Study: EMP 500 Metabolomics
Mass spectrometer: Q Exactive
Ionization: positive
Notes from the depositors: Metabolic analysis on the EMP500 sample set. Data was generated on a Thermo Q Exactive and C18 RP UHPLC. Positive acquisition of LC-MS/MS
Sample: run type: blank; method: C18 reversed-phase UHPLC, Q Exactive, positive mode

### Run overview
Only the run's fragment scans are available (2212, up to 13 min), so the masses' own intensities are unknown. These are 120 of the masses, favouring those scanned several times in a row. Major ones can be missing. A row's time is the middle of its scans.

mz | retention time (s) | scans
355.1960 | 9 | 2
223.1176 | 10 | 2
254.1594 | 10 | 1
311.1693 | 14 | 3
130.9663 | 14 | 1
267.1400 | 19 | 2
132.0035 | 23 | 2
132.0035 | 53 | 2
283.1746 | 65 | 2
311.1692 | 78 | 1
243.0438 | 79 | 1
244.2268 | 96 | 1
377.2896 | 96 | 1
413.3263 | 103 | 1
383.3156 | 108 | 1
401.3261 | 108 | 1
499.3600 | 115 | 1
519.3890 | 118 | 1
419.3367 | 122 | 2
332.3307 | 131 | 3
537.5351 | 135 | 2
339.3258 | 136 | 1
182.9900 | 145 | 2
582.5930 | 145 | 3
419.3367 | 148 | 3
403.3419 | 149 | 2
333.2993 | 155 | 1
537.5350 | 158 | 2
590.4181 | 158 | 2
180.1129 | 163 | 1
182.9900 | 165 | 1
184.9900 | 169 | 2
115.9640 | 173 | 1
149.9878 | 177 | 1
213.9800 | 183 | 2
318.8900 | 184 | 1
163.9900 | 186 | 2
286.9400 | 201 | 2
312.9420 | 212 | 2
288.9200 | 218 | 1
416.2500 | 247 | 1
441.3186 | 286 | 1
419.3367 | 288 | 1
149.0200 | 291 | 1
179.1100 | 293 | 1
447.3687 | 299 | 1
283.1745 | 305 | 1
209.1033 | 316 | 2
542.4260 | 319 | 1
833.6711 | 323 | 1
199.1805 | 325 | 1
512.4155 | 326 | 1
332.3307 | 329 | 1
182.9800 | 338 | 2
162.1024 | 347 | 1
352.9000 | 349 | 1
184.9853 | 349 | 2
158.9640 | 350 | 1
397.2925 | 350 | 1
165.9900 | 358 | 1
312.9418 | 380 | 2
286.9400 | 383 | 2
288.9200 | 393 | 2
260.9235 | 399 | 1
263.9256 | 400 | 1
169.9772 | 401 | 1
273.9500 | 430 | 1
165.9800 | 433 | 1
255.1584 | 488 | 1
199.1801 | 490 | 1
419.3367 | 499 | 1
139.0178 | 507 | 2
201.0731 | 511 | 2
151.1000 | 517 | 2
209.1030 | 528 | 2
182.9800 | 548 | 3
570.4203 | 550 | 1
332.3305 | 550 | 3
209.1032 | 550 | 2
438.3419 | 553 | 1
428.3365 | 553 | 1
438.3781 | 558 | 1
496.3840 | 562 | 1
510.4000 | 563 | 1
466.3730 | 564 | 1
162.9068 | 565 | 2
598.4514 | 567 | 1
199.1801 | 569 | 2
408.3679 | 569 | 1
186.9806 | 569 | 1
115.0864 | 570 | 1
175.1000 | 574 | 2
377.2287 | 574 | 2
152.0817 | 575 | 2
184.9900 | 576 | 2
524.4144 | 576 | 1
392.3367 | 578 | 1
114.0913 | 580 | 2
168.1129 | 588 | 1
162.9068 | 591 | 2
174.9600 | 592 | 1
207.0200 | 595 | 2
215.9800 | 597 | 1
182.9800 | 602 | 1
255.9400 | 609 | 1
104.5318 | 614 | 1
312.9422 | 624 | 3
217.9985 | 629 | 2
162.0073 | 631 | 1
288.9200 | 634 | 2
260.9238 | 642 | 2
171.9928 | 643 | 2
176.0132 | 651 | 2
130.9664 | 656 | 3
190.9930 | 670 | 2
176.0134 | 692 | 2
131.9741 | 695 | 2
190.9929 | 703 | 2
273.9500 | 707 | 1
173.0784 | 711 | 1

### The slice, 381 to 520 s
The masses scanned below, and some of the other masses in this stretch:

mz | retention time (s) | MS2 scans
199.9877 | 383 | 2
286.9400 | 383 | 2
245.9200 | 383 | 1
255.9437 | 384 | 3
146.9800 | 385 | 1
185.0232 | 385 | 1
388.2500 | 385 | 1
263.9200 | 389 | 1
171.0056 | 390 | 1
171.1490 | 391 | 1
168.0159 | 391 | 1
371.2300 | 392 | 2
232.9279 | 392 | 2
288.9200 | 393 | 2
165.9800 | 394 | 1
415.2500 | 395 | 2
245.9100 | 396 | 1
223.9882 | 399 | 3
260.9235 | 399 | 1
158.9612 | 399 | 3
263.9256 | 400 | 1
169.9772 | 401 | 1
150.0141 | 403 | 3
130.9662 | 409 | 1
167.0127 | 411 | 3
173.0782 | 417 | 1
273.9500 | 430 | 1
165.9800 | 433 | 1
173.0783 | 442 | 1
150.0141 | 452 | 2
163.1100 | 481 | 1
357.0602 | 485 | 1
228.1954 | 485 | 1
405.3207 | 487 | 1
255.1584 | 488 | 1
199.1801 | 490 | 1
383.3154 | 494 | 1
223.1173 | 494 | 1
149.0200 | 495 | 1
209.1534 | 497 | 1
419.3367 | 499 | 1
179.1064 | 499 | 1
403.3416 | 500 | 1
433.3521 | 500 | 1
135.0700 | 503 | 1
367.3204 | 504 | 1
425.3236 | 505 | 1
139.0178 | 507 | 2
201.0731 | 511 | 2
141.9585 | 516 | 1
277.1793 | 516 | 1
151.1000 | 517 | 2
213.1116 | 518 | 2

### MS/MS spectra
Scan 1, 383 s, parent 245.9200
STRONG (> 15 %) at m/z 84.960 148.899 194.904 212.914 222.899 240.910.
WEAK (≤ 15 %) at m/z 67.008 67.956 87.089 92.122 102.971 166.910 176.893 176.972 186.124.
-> Likely inorganic or metal-containing ion.

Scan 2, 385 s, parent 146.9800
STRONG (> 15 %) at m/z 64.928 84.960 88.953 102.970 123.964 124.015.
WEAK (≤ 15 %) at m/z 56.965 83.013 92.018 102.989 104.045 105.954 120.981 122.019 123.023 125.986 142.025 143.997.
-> Likely inorganic or metal-containing ion.

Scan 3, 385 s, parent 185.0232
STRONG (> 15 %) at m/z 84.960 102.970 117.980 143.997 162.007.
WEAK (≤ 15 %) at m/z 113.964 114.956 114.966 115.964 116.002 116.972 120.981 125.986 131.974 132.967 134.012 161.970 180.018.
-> Probably not a sample metabolite as such: calcium adduct ion, CaC5H9N2O3+.

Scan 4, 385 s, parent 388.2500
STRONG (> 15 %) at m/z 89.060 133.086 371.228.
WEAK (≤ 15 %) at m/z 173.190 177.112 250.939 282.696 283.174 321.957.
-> Small ions: 173.190 C11H25O+, 133.086 C6H13O3+, 89.060 C4H9O2+. Commonly read as 133.086 (polyethylene glycol unit), 89.060 (polyethylene glycol unit), though other structures fit. No confident formula. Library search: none.

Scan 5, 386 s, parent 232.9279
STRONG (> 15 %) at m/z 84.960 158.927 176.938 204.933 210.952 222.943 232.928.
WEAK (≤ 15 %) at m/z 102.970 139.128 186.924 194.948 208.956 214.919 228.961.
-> Likely inorganic or metal-containing ion.

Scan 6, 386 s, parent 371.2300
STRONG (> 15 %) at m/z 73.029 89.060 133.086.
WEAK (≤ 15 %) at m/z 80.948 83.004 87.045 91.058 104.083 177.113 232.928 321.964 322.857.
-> Tentatively Octaethylene glycol, OCCOCCOCCOCCOCCOCCOCCOCCO (C16H34O9, [M+H]+).
Chance of each structure for C16H34O9 [M+H]+:
- 0.65 Octaethylene glycol, OCCOCCOCCOCCOCCOCCOCCOCCO
- 0.35 something else

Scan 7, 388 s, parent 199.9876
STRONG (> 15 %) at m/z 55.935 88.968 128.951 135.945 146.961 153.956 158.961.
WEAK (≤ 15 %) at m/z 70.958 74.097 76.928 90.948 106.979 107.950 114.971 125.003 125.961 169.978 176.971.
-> Likely inorganic or metal-containing ion.

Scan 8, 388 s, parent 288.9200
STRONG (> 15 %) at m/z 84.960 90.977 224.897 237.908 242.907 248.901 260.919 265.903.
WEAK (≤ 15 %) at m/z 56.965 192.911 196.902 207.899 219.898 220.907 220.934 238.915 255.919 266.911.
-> Likely inorganic or metal-containing ion.

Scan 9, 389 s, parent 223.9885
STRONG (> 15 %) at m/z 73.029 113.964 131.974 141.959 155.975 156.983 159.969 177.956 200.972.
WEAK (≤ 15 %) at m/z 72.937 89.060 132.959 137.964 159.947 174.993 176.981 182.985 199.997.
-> Likely inorganic or metal-containing ion.

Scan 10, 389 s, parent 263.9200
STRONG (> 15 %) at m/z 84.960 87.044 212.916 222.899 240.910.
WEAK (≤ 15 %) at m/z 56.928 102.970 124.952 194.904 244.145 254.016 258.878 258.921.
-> Likely inorganic or metal-containing ion.

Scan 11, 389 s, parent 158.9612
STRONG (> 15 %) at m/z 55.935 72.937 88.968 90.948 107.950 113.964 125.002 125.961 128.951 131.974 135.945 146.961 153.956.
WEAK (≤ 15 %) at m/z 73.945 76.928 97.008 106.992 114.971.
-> Likely inorganic or metal-containing ion.

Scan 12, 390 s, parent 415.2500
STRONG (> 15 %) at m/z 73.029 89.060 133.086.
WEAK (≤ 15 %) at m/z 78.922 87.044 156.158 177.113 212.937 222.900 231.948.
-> Small ions: 133.086 C6H13O3+, 89.060 C4H9O2+, 87.044 C4H7O2+, 73.029 C3H5O2+. Commonly read as 133.086 (polyethylene glycol unit), 89.060 (polyethylene glycol unit), though other structures fit. Formula candidates: C22H39O5S+, score 0.29. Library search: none.

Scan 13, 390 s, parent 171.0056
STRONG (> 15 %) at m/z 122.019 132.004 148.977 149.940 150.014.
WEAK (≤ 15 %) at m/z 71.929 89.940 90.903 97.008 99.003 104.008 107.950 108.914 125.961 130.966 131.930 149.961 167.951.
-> Likely inorganic or metal-containing ion. A better scan would help confirm this.

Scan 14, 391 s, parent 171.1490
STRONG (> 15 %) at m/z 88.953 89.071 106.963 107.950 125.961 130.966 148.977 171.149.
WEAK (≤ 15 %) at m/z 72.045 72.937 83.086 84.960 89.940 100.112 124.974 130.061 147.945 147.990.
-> Best ion formula, uncertain: C9H19N2O+. A better scan would help confirm this. Some main peaks are unassigned, so the spectrum may be mixed.

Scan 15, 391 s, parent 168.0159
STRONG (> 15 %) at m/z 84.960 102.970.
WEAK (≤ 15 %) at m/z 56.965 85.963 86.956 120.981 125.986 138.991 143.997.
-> Likely inorganic or metal-containing ion.

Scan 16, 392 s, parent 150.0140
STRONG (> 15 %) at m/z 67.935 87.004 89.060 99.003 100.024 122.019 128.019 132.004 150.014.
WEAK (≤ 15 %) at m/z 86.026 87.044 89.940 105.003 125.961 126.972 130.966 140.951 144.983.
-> Likely inorganic or metal-containing ion. A better scan would help confirm this.

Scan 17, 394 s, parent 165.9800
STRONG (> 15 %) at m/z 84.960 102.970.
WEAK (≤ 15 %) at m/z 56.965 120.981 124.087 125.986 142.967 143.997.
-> Likely inorganic or metal-containing ion.

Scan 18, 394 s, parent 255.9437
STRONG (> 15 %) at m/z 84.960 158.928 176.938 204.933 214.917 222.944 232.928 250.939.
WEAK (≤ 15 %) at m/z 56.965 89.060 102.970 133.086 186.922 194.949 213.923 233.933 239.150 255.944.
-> Likely inorganic or metal-containing ion.

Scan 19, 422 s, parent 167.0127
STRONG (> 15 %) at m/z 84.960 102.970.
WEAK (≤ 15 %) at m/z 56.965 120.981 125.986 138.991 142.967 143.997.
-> Probably not a sample metabolite as such: calcium adduct ion, CaC5H7N2O2+.

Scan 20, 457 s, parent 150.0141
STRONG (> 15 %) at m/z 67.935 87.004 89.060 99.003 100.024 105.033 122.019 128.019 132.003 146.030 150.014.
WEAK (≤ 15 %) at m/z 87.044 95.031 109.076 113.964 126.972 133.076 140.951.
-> Precursor loses H2O to 132.003, CO to 122.019. No confident formula. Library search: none.

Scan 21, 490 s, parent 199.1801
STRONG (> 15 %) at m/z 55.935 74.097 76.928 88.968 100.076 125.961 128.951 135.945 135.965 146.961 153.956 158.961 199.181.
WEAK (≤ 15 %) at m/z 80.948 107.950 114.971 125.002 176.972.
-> Assigned product ions: 100.076 C5H10NO+, 74.097 C4H12N+. Best ion formula, uncertain: C11H23N2O+. Some main peaks are unassigned, so the spectrum may be mixed.

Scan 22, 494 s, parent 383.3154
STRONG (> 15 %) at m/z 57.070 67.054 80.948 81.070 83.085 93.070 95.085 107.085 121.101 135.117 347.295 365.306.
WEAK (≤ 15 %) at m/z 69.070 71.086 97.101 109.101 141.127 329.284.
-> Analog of 8-hydroxy-8-(3-octyloxiran-2-yl)octanoic acid (CCCCCCCCC1OC1C(O)CCCCCCC(=O)O); mass difference +68.0626, +C5H8. Ion C23H43O4+, neutral C23H42O4. The link is tentative.

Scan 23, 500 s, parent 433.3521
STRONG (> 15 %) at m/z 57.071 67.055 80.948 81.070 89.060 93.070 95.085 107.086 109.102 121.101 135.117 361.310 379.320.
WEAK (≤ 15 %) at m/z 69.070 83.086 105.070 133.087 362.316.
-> Precursor loses 3 H2O to 379.320. Peaks explained: 361.310 C24H41O2+, 81.070 C6H9+. C24H49O6+; most likely C24H48O6 as [M+H]+. No structure assigned.
Chance of each structure for C24H48O6 [M+H]+:
- 0.06 CCCCCCCC(O)C(O)CCC(O)C(O)CCCCCCCCCCC(=O)O (in silico)
- 0.04 Tetrasclerol F, CCCCCCCCCC(O)C(O)CCC(O)C(O)CCCCCCCCC(=O)O
- 0.90 something else

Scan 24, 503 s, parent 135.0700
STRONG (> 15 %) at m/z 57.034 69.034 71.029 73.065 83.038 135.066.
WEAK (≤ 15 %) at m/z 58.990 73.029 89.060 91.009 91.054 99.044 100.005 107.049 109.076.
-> Small ions: 73.065 C4H9O+, 69.034 C4H5O+. No confident formula. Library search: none.

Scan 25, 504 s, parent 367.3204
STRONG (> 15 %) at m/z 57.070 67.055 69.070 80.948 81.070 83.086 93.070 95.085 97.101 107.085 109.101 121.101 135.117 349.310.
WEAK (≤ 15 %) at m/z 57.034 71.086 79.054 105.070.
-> Precursor loses H2O to 349.310. Fragments: 349.310 C23H41O2+, 109.101 C8H13+, 95.085 C7H11+, 81.070 C6H9+, 67.055 C5H7+, 57.070 C4H9+. Tentatively the lipid FA 23:2;O (C23H42O3, [M+H]+).

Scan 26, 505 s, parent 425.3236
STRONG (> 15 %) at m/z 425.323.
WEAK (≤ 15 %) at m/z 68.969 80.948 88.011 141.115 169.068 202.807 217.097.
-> The ion is C23H46NaO5+. Another ion of the same compound would help confirm this.

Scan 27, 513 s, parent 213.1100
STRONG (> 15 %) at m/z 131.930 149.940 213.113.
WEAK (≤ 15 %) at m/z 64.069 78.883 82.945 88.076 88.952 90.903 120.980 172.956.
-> Likely inorganic or metal-containing ion.

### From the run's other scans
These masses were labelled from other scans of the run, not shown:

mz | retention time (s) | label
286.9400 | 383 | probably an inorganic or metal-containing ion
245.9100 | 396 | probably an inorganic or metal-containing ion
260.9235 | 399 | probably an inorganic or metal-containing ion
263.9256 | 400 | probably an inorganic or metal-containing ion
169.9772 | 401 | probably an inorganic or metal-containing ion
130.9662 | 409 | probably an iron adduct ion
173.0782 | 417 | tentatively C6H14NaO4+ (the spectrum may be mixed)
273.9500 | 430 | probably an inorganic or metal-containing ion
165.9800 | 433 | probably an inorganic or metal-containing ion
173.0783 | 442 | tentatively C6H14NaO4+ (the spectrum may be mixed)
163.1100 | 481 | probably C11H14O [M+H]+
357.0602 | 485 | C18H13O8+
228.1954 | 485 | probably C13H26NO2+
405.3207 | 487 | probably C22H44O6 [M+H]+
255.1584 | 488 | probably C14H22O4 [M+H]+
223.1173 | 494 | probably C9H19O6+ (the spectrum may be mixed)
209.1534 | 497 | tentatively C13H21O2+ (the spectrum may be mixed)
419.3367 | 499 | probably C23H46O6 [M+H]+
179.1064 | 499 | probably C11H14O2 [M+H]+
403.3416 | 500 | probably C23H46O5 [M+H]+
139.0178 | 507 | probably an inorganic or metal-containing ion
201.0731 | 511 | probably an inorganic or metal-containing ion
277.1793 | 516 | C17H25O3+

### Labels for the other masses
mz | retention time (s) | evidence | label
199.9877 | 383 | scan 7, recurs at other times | probably an inorganic or metal-containing ion (perhaps background, or a peak's tail)
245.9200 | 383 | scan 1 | probably an inorganic or metal-containing ion
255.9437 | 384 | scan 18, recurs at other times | probably an inorganic or metal-containing ion (perhaps background, or a peak's tail)
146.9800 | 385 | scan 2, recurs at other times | probably an inorganic or metal-containing ion (perhaps background, or a peak's tail)
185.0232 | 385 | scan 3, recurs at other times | probably a calcium adduct ion (perhaps background, or a peak's tail)
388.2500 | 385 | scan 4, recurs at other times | unknown (perhaps background, or a peak's tail)
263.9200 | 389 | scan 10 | probably an inorganic or metal-containing ion
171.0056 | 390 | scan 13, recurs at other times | probably an inorganic or metal-containing ion (perhaps background, or a peak's tail)
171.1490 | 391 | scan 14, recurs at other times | tentatively C9H19N2O+ (the spectrum may be mixed) (perhaps background, or a peak's tail)
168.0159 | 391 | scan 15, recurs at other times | probably an inorganic or metal-containing ion (perhaps background, or a peak's tail)
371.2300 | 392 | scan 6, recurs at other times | tentatively Octaethylene glycol, C16H34O9 [M+H]+, usually a lab contaminant (perhaps background, or a peak's tail)
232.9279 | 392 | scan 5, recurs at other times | probably an inorganic or metal-containing ion (perhaps background, or a peak's tail)
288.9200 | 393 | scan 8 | probably an inorganic or metal-containing ion
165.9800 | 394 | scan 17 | probably an inorganic or metal-containing ion
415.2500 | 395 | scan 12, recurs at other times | unknown (perhaps background, or a peak's tail)
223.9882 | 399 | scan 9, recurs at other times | probably an inorganic or metal-containing ion (perhaps background, or a peak's tail)
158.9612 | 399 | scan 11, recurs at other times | probably an inorganic or metal-containing ion (perhaps background, or a peak's tail)
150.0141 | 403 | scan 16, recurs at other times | probably an inorganic or metal-containing ion (perhaps background, or a peak's tail)
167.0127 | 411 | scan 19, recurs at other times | probably a calcium adduct ion (perhaps background, or a peak's tail)
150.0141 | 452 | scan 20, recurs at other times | unknown (perhaps background, or a peak's tail)
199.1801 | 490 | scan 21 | tentatively C11H23N2O+ (the spectrum may be mixed)
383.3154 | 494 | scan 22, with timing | probably [M+H-2H2O]+ of the molecule that gives 419.3367 (C23H46O6)
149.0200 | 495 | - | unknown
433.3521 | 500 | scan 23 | probably C24H48O6 [M+H]+
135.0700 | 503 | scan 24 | unknown
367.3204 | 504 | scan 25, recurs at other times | tentatively FA 23:2;O, C23H42O3 [M+H]+ (perhaps background, or a peak's tail)
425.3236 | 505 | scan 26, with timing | probably [M+Na]+ of the molecule that gives 403.3416 (C23H46O5)
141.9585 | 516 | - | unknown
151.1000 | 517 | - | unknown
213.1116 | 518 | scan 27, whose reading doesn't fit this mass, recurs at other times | unknown (perhaps background, or a peak's tail)

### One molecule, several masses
- At 499 s, 2 masses probably come from one molecule, C23H46O6: 419.3367 [M+H]+ and 383.3154 [M+H-2H2O]+.
- At 500 s, 2 masses probably come from one molecule, C23H46O5: 403.3416 [M+H]+ and 425.3236 [M+Na]+.